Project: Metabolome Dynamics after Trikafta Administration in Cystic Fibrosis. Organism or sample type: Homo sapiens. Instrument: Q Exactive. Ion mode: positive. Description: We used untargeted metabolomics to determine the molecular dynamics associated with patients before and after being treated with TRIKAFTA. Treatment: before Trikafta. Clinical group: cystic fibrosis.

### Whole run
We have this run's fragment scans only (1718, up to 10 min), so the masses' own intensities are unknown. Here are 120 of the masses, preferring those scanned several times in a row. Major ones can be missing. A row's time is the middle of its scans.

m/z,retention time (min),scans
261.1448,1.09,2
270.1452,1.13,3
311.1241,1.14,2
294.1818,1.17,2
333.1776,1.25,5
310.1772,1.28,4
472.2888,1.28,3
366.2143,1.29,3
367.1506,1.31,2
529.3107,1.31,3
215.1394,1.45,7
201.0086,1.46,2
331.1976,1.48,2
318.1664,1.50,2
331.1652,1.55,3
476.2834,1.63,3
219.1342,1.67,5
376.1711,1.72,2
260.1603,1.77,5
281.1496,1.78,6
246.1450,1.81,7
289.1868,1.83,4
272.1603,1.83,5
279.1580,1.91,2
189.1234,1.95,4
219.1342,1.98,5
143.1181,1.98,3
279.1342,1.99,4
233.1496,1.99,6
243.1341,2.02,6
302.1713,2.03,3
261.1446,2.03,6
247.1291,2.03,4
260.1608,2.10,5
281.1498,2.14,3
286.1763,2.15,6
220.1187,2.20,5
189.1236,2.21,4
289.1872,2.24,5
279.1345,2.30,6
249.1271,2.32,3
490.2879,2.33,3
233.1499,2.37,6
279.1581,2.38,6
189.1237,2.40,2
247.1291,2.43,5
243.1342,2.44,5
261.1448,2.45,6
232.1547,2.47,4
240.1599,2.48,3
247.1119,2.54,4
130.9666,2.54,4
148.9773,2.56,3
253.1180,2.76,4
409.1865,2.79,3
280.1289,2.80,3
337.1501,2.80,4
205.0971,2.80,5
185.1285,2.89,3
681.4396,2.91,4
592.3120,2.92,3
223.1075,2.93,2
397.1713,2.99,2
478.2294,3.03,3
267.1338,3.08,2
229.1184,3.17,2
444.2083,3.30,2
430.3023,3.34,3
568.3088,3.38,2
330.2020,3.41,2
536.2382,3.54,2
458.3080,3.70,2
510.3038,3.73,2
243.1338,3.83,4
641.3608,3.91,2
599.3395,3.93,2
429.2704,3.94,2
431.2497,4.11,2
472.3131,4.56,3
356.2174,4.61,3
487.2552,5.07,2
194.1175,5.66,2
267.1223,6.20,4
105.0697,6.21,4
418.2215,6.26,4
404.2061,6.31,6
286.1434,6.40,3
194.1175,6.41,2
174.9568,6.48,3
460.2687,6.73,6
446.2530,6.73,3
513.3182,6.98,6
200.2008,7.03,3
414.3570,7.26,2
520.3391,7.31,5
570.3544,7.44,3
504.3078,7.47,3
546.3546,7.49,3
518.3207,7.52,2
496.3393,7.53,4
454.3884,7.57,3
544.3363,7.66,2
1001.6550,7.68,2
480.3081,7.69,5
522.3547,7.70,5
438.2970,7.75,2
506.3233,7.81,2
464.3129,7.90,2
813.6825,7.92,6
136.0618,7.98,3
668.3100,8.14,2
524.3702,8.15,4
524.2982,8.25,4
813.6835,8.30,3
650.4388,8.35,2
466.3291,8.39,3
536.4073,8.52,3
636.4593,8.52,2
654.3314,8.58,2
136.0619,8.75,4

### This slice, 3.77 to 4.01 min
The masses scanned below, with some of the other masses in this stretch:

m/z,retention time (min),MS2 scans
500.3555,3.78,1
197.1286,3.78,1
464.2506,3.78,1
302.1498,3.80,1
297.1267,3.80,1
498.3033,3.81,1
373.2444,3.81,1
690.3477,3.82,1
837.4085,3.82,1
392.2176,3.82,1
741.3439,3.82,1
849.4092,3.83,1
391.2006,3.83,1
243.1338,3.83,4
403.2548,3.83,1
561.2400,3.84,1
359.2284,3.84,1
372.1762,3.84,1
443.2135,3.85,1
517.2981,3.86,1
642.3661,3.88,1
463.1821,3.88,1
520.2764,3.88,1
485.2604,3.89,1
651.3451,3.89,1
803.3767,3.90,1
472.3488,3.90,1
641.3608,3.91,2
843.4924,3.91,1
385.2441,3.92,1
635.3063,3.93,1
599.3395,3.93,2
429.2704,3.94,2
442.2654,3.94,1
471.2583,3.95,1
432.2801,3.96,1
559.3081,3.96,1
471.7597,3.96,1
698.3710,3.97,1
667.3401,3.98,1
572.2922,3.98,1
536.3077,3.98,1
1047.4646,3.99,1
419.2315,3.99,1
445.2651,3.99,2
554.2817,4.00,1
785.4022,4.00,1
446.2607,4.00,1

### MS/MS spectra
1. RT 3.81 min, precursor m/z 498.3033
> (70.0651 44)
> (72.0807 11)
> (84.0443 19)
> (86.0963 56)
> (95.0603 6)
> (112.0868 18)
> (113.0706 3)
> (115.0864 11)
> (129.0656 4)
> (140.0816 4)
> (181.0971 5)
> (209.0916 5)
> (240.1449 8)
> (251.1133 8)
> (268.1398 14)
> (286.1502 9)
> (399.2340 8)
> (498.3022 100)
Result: Likely formula C22H39N7O6 ([M+H]+, ion C22H40N7O6+). Estimated probability 0.87. Likely class: Polypeptides.
Assigned peaks: m/z 498.3022 precursor | m/z 399.2340 C17H31N6O5+ | m/z 286.1502 C11H20N5O4+ | m/z 268.1398 C11H18N5O3+ | m/z 251.1133 C11H15N4O3+ | m/z 209.0916 C10H13N2O3+ | m/z 181.0971 C9H13N2O2+ | m/z 140.0816 C6H10N3O+ | m/z 129.0656 C5H9N2O2+ | m/z 115.0864 C5H11N2O+ | m/z 113.0706 C5H9N2O+ | m/z 112.0868 C5H10N3+ | m/z 95.0603 C5H7N2+ | m/z 86.0963 C5H12N+ | m/z 84.0443 C4H6NO+ | m/z 72.0807 C4H10N+ | m/z 70.0651 C4H8N+
Chance of each structure for C22H39N7O6 [M+H]+: CC(C)CC(NC(=O)C(CCCNC(=N)N)NC(=O)C1CCC(=O)N1)C(=O)NC(C(=O)O)C(C)C (in silico) 0.12 | none of these 0.88

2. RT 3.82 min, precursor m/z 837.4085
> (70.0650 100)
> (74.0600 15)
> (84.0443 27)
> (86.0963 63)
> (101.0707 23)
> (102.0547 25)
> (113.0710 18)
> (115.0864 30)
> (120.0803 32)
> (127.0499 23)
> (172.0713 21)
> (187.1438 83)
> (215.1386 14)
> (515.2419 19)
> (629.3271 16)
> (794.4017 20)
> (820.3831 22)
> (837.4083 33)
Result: Tentative composition C36H57N10O13+. Estimated probability 0.69. Likely class: Carboxylic acids and derivatives.
Assigned peaks: m/z 837.4083 precursor | m/z 820.3831 C36H54N9O13+ | m/z 794.4017 C35H56N9O12+ | m/z 215.1386 C10H19N2O3+ | m/z 187.1438 C9H19N2O2+ | m/z 172.0713 C6H10N3O3+ | m/z 127.0499 C5H7N2O2+ | m/z 120.0803 C8H10N+ | m/z 115.0864 C5H11N2O+ | m/z 113.0710 C5H9N2O+ | m/z 102.0547 C4H8NO2+ | m/z 101.0707 C4H9N2O+ | m/z 86.0963 C5H12N+ | m/z 84.0443 C4H6NO+ | m/z 74.0600 C3H8NO+ | m/z 70.0650 C4H8N+

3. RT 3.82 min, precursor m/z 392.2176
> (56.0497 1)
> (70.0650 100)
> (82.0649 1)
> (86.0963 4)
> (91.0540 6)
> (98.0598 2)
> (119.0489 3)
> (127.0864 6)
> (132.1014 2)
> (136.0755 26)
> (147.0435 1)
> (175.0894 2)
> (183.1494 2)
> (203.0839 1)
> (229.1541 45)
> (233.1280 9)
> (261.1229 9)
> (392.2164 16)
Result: [M+H]+ of C20H29N3O5; a weak lead is Tyr-Pro-Ile, CCC(C)C(NC(=O)C1CCCN1C(=O)C(N)Cc1ccc(O)cc1)C(=O)O or something close to it. Estimated probability 0.53.
Assigned peaks: m/z 392.2164 precursor | m/z 261.1229 C14H17N2O3+ | m/z 233.1280 C13H17N2O2+ | m/z 229.1541 C11H21N2O3+ | m/z 136.0755 C8H10NO+ | m/z 127.0864 C6H11N2O+ | m/z 91.0540 C7H7+ | m/z 86.0963 C5H12N+ | m/z 70.0650 C4H8N+
Chance of each structure for C20H29N3O5 [M+H]+: Tyr-Pro-Ile, CCC(C)C(NC(=O)C1CCCN1C(=O)C(N)Cc1ccc(O)cc1)C(=O)O 0.19 | Tyr-Pro-Leu, CC(C)CC(NC(=O)C1CCCN1C(=O)C(N)Cc1ccc(O)cc1)C(=O)O 0.18 | none of these 0.63

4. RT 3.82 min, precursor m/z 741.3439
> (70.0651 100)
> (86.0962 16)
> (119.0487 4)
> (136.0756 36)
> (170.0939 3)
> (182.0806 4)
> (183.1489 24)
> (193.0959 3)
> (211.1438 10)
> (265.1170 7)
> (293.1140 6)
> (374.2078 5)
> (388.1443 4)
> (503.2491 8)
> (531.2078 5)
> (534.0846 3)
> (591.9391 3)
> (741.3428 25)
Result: Tentative composition C34H50N6NaO11+. Another ion of the same compound would help confirm this. Estimated probability 0.60.
Assigned peaks: m/z 741.3428 precursor | m/z 211.1438 C11H19N2O2+ | m/z 183.1489 C10H19N2O+ | m/z 136.0756 C8H10NO+ | m/z 119.0487 C8H7O+ | m/z 86.0962 C5H12N+ | m/z 70.0651 C4H8N+

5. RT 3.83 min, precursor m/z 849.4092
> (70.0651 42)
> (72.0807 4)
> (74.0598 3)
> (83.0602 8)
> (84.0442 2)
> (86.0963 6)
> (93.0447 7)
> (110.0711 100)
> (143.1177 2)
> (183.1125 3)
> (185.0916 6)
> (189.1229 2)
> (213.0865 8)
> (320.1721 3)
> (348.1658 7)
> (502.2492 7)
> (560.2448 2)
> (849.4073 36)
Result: Likely formula C37H56N10O13 ([M+H]+, ion C37H57N10O13+). Estimated probability 0.77. Likely class: Polypeptides.
Assigned peaks: m/z 849.4073 precursor | m/z 213.0865 C9H13N2O4+ | m/z 185.0916 C8H13N2O3+ | m/z 110.0711 C5H8N3+ | m/z 93.0447 C5H5N2+ | m/z 86.0963 C5H12N+ | m/z 83.0602 C4H7N2+ | m/z 70.0651 C4H8N+

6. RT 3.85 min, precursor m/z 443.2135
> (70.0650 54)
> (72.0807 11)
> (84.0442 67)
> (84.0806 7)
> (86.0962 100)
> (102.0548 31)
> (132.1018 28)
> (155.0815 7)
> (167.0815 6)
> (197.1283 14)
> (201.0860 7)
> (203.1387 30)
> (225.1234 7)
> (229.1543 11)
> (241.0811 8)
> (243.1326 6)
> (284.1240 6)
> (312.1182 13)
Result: Likely formula C19H30N4O8 ([M+H]+, ion C19H31N4O8+). Estimated probability 0.80. Likely class: Polypeptides.
Assigned peaks: m/z 312.1182 C13H18N3O6+ | m/z 284.1240 C12H18N3O5+ | m/z 243.1326 C11H19N2O4+ | m/z 241.0811 C10H13N2O5+ | m/z 229.1543 C11H21N2O3+ | m/z 225.1234 C11H17N2O3+ | m/z 203.1387 C9H19N2O3+ | m/z 201.0860 C8H13N2O4+ | m/z 197.1283 C10H17N2O2+ | m/z 167.0815 C8H11N2O2+ | m/z 155.0815 C7H11N2O2+ | m/z 132.1018 C6H14NO2+ | m/z 102.0548 C4H8NO2+ | m/z 86.0962 C5H12N+ | m/z 84.0806 C5H10N+ | m/z 84.0442 C4H6NO+ | m/z 72.0807 C4H10N+ | m/z 70.0650 C4H8N+

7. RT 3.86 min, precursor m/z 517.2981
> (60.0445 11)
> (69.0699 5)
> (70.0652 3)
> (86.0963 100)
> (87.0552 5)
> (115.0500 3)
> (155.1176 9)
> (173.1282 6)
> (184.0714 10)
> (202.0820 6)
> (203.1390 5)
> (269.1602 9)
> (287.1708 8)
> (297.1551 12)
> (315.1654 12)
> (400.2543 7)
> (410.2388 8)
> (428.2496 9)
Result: Tentative composition C22H41N6O8+. Estimated probability 0.66.
Assigned peaks: m/z 428.2496 C19H34N5O6+ | m/z 410.2388 C19H32N5O5+ | m/z 400.2543 C18H34N5O5+ | m/z 315.1654 C13H23N4O5+ | m/z 287.1708 C12H23N4O4+ | m/z 203.1390 C9H19N2O3+ | m/z 202.0820 C7H12N3O4+ | m/z 184.0714 C7H10N3O3+ | m/z 173.1282 C8H17N2O2+ | m/z 155.1176 C8H15N2O+ | m/z 87.0552 C3H7N2O+ | m/z 86.0963 C5H12N+ | m/z 69.0699 C5H9+ | m/z 60.0445 C2H6NO+

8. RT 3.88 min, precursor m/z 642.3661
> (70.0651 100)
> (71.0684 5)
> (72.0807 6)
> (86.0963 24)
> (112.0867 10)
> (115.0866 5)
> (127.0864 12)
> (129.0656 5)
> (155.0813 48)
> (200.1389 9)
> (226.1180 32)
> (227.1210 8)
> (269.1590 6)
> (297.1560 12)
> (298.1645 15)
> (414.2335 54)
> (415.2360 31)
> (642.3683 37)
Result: Likely formula C28H48N8O9 ([M+H]+, ion C28H49N8O9+). The selected precursor is its M+1 isotope peak. Estimated probability 0.87.

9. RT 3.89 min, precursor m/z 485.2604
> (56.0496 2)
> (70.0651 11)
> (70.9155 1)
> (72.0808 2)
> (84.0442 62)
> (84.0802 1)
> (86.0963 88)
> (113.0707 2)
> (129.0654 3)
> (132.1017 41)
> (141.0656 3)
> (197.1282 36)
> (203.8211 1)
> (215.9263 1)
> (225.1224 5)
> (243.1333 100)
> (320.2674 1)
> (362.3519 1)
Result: Tentative composition C22H37N4O8+. Estimated probability 0.90. Likely class: Carboxylic acids and derivatives.
Assigned peaks: m/z 243.1333 C11H19N2O4+ | m/z 225.1224 C11H17N2O3+ | m/z 197.1282 C10H17N2O2+ | m/z 132.1017 C6H14NO2+ | m/z 86.0963 C5H12N+ | m/z 84.0442 C4H6NO+ | m/z 70.0651 C4H8N+

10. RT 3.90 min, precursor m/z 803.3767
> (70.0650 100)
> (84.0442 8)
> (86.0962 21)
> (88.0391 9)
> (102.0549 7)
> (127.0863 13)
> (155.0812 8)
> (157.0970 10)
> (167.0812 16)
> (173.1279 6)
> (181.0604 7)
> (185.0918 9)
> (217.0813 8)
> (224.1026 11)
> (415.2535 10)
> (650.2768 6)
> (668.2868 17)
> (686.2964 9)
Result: Likely formula C33H54N8O15 ([M+H]+, ion C33H55N8O15+). Estimated probability 0.94. Likely class: Polypeptides.
Assigned peaks: m/z 686.2964 C28H44N7O13+ | m/z 224.1026 C10H14N3O3+ | m/z 217.0813 C8H13N2O5+ | m/z 185.0918 C8H13N2O3+ | m/z 181.0604 C8H9N2O3+ | m/z 173.1279 C8H17N2O2+ | m/z 167.0812 C8H11N2O2+ | m/z 157.0970 C7H13N2O2+ | m/z 155.0812 C7H11N2O2+ | m/z 127.0863 C6H11N2O+ | m/z 102.0549 C4H8NO2+ | m/z 88.0391 C3H6NO2+ | m/z 86.0962 C5H12N+ | m/z 84.0442 C4H6NO+ | m/z 70.0650 C4H8N+

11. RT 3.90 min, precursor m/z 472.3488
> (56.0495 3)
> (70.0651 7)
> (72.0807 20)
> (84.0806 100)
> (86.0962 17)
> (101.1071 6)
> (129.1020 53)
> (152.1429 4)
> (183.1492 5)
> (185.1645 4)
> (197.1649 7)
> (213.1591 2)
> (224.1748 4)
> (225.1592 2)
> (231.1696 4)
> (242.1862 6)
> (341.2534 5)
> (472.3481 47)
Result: Likely formula C23H45N5O5 ([M+H]+, ion C23H46N5O5+). Estimated probability 0.98. Likely class: Polypeptides.
Assigned peaks: m/z 472.3481 precursor | m/z 341.2534 C17H33N4O3+ | m/z 242.1862 C12H24N3O2+ | m/z 197.1649 C11H21N2O+ | m/z 183.1492 C10H19N2O+ | m/z 129.1020 C6H13N2O+ | m/z 101.1071 C5H13N2+ | m/z 86.0962 C5H12N+ | m/z 84.0806 C5H10N+ | m/z 72.0807 C4H10N+ | m/z 70.0651 C4H8N+

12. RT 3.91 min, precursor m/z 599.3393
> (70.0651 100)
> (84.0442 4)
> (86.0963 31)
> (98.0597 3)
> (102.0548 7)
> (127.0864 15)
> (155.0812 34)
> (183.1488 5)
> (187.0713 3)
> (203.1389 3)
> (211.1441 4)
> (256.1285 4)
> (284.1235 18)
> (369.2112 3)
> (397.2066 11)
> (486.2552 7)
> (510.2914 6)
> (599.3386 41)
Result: Likely formula C27H46N6O9 ([M+H]+, ion C27H47N6O9+). Estimated probability 0.98. Likely class: Polypeptides.
Assigned peaks: m/z 599.3386 precursor | m/z 510.2914 C24H40N5O7+ | m/z 486.2552 C21H36N5O8+ | m/z 397.2066 C18H29N4O6+ | m/z 284.1235 C12H18N3O5+ | m/z 256.1285 C11H18N3O4+ | m/z 183.1488 C10H19N2O+ | m/z 155.0812 C7H11N2O2+ | m/z 127.0864 C6H11N2O+ | m/z 102.0548 C4H8NO2+ | m/z 86.0963 C5H12N+ | m/z 84.0442 C4H6NO+ | m/z 70.0651 C4H8N+

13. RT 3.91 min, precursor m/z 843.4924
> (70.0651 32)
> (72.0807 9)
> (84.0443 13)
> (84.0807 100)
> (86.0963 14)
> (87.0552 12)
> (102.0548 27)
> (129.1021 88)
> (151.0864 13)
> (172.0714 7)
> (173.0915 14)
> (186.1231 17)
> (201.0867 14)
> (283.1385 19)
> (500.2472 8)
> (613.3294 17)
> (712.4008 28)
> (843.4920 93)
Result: Likely formula C20H34N4O5 ([2M+Na]+, ion C40H68N8NaO10+). Another ion of the same compound would help confirm this. Estimated probability 0.71.
Assigned peaks: m/z 843.4920 precursor | m/z 186.1231 C8H16N3O2+ | m/z 173.0915 C7H13N2O3+ | m/z 172.0714 C6H10N3O3+ | m/z 151.0864 C8H11N2O+ | m/z 129.1021 C6H13N2O+ | m/z 102.0548 C4H8NO2+ | m/z 87.0552 C3H7N2O+ | m/z 86.0963 C5H12N+ | m/z 84.0807 C5H10N+ | m/z 84.0443 C4H6NO+ | m/z 72.0807 C4H10N+ | m/z 70.0651 C4H8N+

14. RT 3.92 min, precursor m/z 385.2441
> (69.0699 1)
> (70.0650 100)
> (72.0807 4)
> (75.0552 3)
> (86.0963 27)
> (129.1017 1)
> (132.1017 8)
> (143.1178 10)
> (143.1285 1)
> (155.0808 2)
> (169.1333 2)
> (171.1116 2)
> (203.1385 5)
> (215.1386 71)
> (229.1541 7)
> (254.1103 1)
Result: Likely formula C18H32N4O5 ([M+H]+, ion C18H33N4O5+). Estimated probability 1.00. Likely class: Polypeptides.
Assigned peaks: m/z 229.1541 C11H21N2O3+ | m/z 215.1386 C10H19N2O3+ | m/z 203.1385 C9H19N2O3+ | m/z 143.1178 C7H15N2O+ | m/z 132.1017 C6H14NO2+ | m/z 86.0963 C5H12N+ | m/z 70.0650 C4H8N+
Chance of each structure for C18H32N4O5 [M+H]+: CCC(C)C(NC(=O)CN)C(=O)N1CCCC1C(=O)NC(C(=O)O)C(C)C (in silico) 0.13 | CC(C)CC(NC(=O)CN)C(=O)N1CCCC1C(=O)NC(C(=O)O)C(C)C (in silico) 0.05 | none of these 0.82

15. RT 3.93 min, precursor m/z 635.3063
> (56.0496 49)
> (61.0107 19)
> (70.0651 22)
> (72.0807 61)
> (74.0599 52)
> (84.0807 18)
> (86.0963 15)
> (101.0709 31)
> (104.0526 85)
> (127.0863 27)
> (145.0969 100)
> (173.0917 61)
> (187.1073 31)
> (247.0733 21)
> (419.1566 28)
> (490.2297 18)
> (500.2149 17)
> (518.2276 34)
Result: Likely formula C26H46N6O10S ([M+H]+, ion C26H47N6O10S+). Estimated probability 1.00. Likely class: Carboxylic acids and derivatives.
Assigned peaks: m/z 518.2276 C21H36N5O8S+ | m/z 500.2149 C21H34N5O7S+ | m/z 187.1073 C8H15N2O3+ | m/z 173.0917 C7H13N2O3+ | m/z 145.0969 C6H13N2O2+ | m/z 127.0863 C6H11N2O+ | m/z 104.0526 C4H10NS+ | m/z 101.0709 C4H9N2O+ | m/z 86.0963 C5H12N+ | m/z 84.0807 C5H10N+ | m/z 74.0599 C3H8NO+ | m/z 72.0807 C4H10N+ | m/z 70.0651 C4H8N+ | m/z 61.0107 C2H5S+ | m/z 56.0496 C3H6N+

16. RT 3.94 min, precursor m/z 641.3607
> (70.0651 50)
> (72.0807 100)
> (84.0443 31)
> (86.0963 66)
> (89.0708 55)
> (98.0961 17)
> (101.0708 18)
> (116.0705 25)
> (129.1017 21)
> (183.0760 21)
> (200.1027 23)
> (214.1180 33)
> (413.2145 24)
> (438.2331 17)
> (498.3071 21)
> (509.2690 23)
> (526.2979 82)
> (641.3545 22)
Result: Likely formula C28H48N8O9 ([M+H]+, ion C28H49N8O9+). A better scan would help confirm this. Estimated probability 0.91.
Assigned peaks: m/z 641.3545 precursor | m/z 438.2331 C20H32N5O6+ | m/z 214.1180 C9H16N3O3+ | m/z 200.1027 C8H14N3O3+ | m/z 183.0760 C8H11N2O3+ | m/z 129.1017 C6H13N2O+ | m/z 116.0705 C5H10NO2+ | m/z 101.0708 C4H9N2O+ | m/z 98.0961 C6H12N+ | m/z 89.0708 C3H9N2O+ | m/z 86.0963 C5H12N+ | m/z 84.0443 C4H6NO+ | m/z 72.0807 C4H10N+ | m/z 70.0651 C4H8N+

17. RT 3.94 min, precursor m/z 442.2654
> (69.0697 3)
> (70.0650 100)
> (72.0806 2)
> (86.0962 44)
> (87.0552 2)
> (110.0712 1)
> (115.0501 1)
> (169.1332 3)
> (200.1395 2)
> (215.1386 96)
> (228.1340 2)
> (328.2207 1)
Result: Likely formula C20H35N5O6 ([M+H]+, ion C20H36N5O6+). Estimated probability 1.00. Likely class: Polypeptides.
Assigned peaks: m/z 215.1386 C10H19N2O3+ | m/z 86.0962 C5H12N+ | m/z 70.0650 C4H8N+
Chance of each structure for C20H35N5O6 [M+H]+: CCC(C)C(N)C(=O)NC(CC(N)=O)C(=O)N1CCCC1C(=O)NC(C(=O)O)C(C)C (in silico) 0.06 | CCC(C)C(NC(=O)CNC(=O)CN)C(=O)N1CCCC1C(=O)NC(C(=O)O)C(C)C (in silico) 0.04 | none of these 0.90

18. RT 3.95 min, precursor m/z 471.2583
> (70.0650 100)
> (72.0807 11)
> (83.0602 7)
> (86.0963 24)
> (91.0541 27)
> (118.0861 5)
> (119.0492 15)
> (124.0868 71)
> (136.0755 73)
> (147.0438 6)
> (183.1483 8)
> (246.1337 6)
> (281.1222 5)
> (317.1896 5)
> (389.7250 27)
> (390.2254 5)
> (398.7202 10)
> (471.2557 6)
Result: Low-mass fragments fit 91.0541 C7H7+, 86.0963 C5H12N+, 83.0602 C4H7N2+, 72.0807 C4H10N+, 70.0650 C4H8N+.

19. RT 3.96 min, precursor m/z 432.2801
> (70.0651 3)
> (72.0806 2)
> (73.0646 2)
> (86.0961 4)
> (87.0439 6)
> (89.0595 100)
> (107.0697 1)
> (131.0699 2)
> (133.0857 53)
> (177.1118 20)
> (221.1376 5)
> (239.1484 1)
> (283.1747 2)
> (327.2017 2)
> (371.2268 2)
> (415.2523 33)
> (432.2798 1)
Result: [M+NH4]+ of C18H38O10, probably Nonaethylene glycol, OCCOCCOCCOCCOCCOCCOCCOCCOCCO. Estimated probability 0.88. Likely class: Organooxygen compounds.
Assigned peaks: m/z 432.2798 precursor | m/z 415.2523 C18H39O10+ | m/z 221.1376 C10H21O5+ | m/z 177.1118 C8H17O4+ | m/z 133.0857 C6H13O3+ | m/z 89.0595 C4H9O2+ | m/z 87.0439 C4H7O2+
Chance of each structure for C18H38O10 [M+NH4]+: Nonaethylene glycol, OCCOCCOCCOCCOCCOCCOCCOCCOCCO 0.88 | none of these 0.12

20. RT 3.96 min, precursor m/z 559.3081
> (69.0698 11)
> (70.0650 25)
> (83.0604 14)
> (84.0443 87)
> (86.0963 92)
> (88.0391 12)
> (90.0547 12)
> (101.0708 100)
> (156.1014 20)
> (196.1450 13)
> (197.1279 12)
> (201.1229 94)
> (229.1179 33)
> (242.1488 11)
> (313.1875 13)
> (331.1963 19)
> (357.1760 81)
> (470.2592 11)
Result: Likely formula C24H42N6O9 ([M+H]+, ion C24H43N6O9+). Estimated probability 0.80.
Assigned peaks: m/z 470.2592 C21H36N5O7+ | m/z 357.1760 C15H25N4O6+ | m/z 331.1963 C14H27N4O5+ | m/z 313.1875 C14H25N4O4+ | m/z 242.1488 C11H20N3O3+ | m/z 229.1179 C10H17N2O4+ | m/z 201.1229 C9H17N2O3+ | m/z 197.1279 C10H17N2O2+ | m/z 196.1450 C10H18N3O+ | m/z 156.1014 C8H14NO2+ | m/z 101.0708 C4H9N2O+ | m/z 90.0547 C3H8NO2+ | m/z 88.0391 C3H6NO2+ | m/z 86.0963 C5H12N+ | m/z 84.0443 C4H6NO+ | m/z 83.0604 C4H7N2+ | m/z 70.0650 C4H8N+ | m/z 69.0698 C5H9+
Chance of each structure for C24H42N6O9 [M+H]+: CC(C)CC(NC(=O)C(N)CC(=O)O)C(=O)NC(CCC(N)=O)C(=O)NC(CC(C)C)C(=O)NC(C)C(=O)O (in silico) 0.10 | none of these 0.90

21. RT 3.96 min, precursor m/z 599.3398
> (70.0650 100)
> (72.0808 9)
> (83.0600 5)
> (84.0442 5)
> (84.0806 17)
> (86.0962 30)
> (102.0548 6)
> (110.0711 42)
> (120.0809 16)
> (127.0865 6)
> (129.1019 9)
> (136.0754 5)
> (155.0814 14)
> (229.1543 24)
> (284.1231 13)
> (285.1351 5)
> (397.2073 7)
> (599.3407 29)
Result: Tentative composition C27H47N6O9+. Estimated probability 0.71.
Assigned peaks: m/z 599.3407 precursor | m/z 397.2073 C18H29N4O6+ | m/z 285.1351 C15H17N4O2+ | m/z 284.1231 C12H18N3O5+ | m/z 229.1543 C11H21N2O3+ | m/z 155.0814 C7H11N2O2+ | m/z 136.0754 C8H10NO+ | m/z 129.1019 C6H13N2O+ | m/z 127.0865 C6H11N2O+ | m/z 120.0809 C8H10N+ | m/z 110.0711 C5H8N3+ | m/z 102.0548 C4H8NO2+ | m/z 86.0962 C5H12N+ | m/z 84.0806 C5H10N+ | m/z 84.0442 C4H6NO+ | m/z 83.0600 C4H7N2+ | m/z 72.0808 C4H10N+ | m/z 70.0650 C4H8N+

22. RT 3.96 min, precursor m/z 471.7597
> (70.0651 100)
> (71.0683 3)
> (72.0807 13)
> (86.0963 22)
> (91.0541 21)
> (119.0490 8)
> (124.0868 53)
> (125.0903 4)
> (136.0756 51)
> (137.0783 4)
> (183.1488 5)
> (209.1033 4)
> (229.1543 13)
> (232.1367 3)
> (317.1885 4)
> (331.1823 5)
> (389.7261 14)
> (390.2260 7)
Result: Low-mass fragments fit 91.0541 C7H7+, 86.0963 C5H12N+, 72.0807 C4H10N+, 70.0651 C4H8N+.

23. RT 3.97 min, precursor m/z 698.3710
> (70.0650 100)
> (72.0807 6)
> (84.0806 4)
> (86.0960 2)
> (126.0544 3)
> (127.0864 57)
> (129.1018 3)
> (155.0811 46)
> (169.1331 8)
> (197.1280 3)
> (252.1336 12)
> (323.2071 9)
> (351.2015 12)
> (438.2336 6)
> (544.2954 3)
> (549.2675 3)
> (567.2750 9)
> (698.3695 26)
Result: Likely formula C31H51N7O11 ([M+H]+, ion C31H52N7O11+). Estimated probability 0.91. Likely class: Polypeptides.
Assigned peaks: m/z 698.3695 precursor | m/z 567.2750 C25H39N6O9+ | m/z 252.1336 C12H18N3O3+ | m/z 169.1331 C9H17N2O+ | m/z 155.0811 C7H11N2O2+ | m/z 127.0864 C6H11N2O+ | m/z 84.0806 C5H10N+ | m/z 72.0807 C4H10N+ | m/z 70.0650 C4H8N+
Chance of each structure for C31H51N7O11 [M+H]+: CCC(C)C(NC(=O)C(CCC(=O)O)NC(=O)C(CO)NC(=O)C(NC(=O)C1CCCN1C(=O)C1CCCN1C(=O)CN)C(C)C)C(=O)O (in silico) 0.07 | CC(C)CC(NC(=O)C(CCC(=O)O)NC(=O)C(CO)NC(=O)C(NC(=O)C1CCCN1C(=O)C1CCCN1C(=O)CN)C(C)C)C(=O)O (in silico) 0.06 | none of these 0.87

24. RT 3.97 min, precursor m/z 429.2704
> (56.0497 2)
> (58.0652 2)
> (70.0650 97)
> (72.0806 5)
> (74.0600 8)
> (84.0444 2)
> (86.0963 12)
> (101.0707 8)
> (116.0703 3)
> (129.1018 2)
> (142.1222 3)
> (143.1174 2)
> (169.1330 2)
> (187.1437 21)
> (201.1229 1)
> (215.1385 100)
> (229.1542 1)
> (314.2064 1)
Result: Ion formula C20H37N4O6+; adduct and structure open. Estimated probability 1.00.
Assigned peaks: m/z 215.1385 C10H19N2O3+ | m/z 187.1437 C9H19N2O2+ | m/z 101.0707 C4H9N2O+ | m/z 86.0963 C5H12N+ | m/z 74.0600 C3H8NO+ | m/z 72.0806 C4H10N+ | m/z 70.0650 C4H8N+

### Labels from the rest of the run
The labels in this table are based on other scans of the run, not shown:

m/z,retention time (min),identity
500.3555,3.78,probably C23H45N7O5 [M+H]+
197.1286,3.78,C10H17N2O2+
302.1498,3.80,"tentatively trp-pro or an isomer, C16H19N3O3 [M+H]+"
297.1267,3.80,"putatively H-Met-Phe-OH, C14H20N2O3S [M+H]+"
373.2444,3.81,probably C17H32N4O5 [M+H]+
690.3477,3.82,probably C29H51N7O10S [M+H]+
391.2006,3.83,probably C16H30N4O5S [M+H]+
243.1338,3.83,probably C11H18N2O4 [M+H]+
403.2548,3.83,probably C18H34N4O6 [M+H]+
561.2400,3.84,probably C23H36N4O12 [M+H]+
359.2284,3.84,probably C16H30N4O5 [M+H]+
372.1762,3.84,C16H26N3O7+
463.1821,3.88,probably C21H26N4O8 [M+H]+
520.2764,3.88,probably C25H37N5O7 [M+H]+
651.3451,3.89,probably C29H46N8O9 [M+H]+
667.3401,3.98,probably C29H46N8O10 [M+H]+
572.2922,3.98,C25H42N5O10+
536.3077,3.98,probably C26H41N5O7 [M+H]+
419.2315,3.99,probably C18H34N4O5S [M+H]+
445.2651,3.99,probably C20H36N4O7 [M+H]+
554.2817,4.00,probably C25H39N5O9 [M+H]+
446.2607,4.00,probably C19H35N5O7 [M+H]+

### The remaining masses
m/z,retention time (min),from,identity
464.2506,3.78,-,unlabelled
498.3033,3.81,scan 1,probably C22H39N7O6 [M+H]+
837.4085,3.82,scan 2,tentatively C36H57N10O13+
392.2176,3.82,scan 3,"tentatively Tyr-Pro-Ile or an isomer, C20H29N3O5 [M+H]+"
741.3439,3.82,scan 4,tentatively C34H50N6NaO11+
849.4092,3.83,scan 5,probably C37H56N10O13 [M+H]+
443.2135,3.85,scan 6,probably C19H30N4O8 [M+H]+
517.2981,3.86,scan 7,tentatively C22H41N6O8+
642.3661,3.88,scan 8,perhaps an isotope peak of C28H49N8O9+
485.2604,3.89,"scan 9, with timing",probably [2M+H]+ of the molecule that gives 243.1338 (C11H18N2O4)
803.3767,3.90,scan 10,probably C33H54N8O15 [M+H]+
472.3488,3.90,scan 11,probably C23H45N5O5 [M+H]+
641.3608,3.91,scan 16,probably C28H48N8O9 [M+H]+
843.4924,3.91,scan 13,probably C20H34N4O5 [2M+Na]+
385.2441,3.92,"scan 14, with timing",probably [M+H-H2O]+ of the molecule that gives 403.2548 (C18H34N4O6)
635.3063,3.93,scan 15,probably C26H46N6O10S [M+H]+
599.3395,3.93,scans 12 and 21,probably C27H46N6O9 [M+H]+
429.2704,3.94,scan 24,C20H37N4O6+
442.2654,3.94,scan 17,probably C20H35N5O6 [M+H]+
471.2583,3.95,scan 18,unlabelled
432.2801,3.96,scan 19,"likely Nonaethylene glycol, C18H38O10 [M+NH4]+, usually a lab contaminant"
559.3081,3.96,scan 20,probably C24H42N6O9 [M+H]+
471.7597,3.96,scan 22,unlabelled
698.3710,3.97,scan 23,probably C31H51N7O11 [M+H]+
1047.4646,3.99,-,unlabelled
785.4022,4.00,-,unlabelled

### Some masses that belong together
- At 3.83 min, 2 masses probably come from one molecule, C11H18N2O4: 243.1338 [M+H]+ and 485.2604 [2M+H]+.
- At 3.83 min, 2 masses probably come from one molecule, C18H34N4O6: 403.2548 [M+H]+ and 385.2441 [M+H-H2O]+.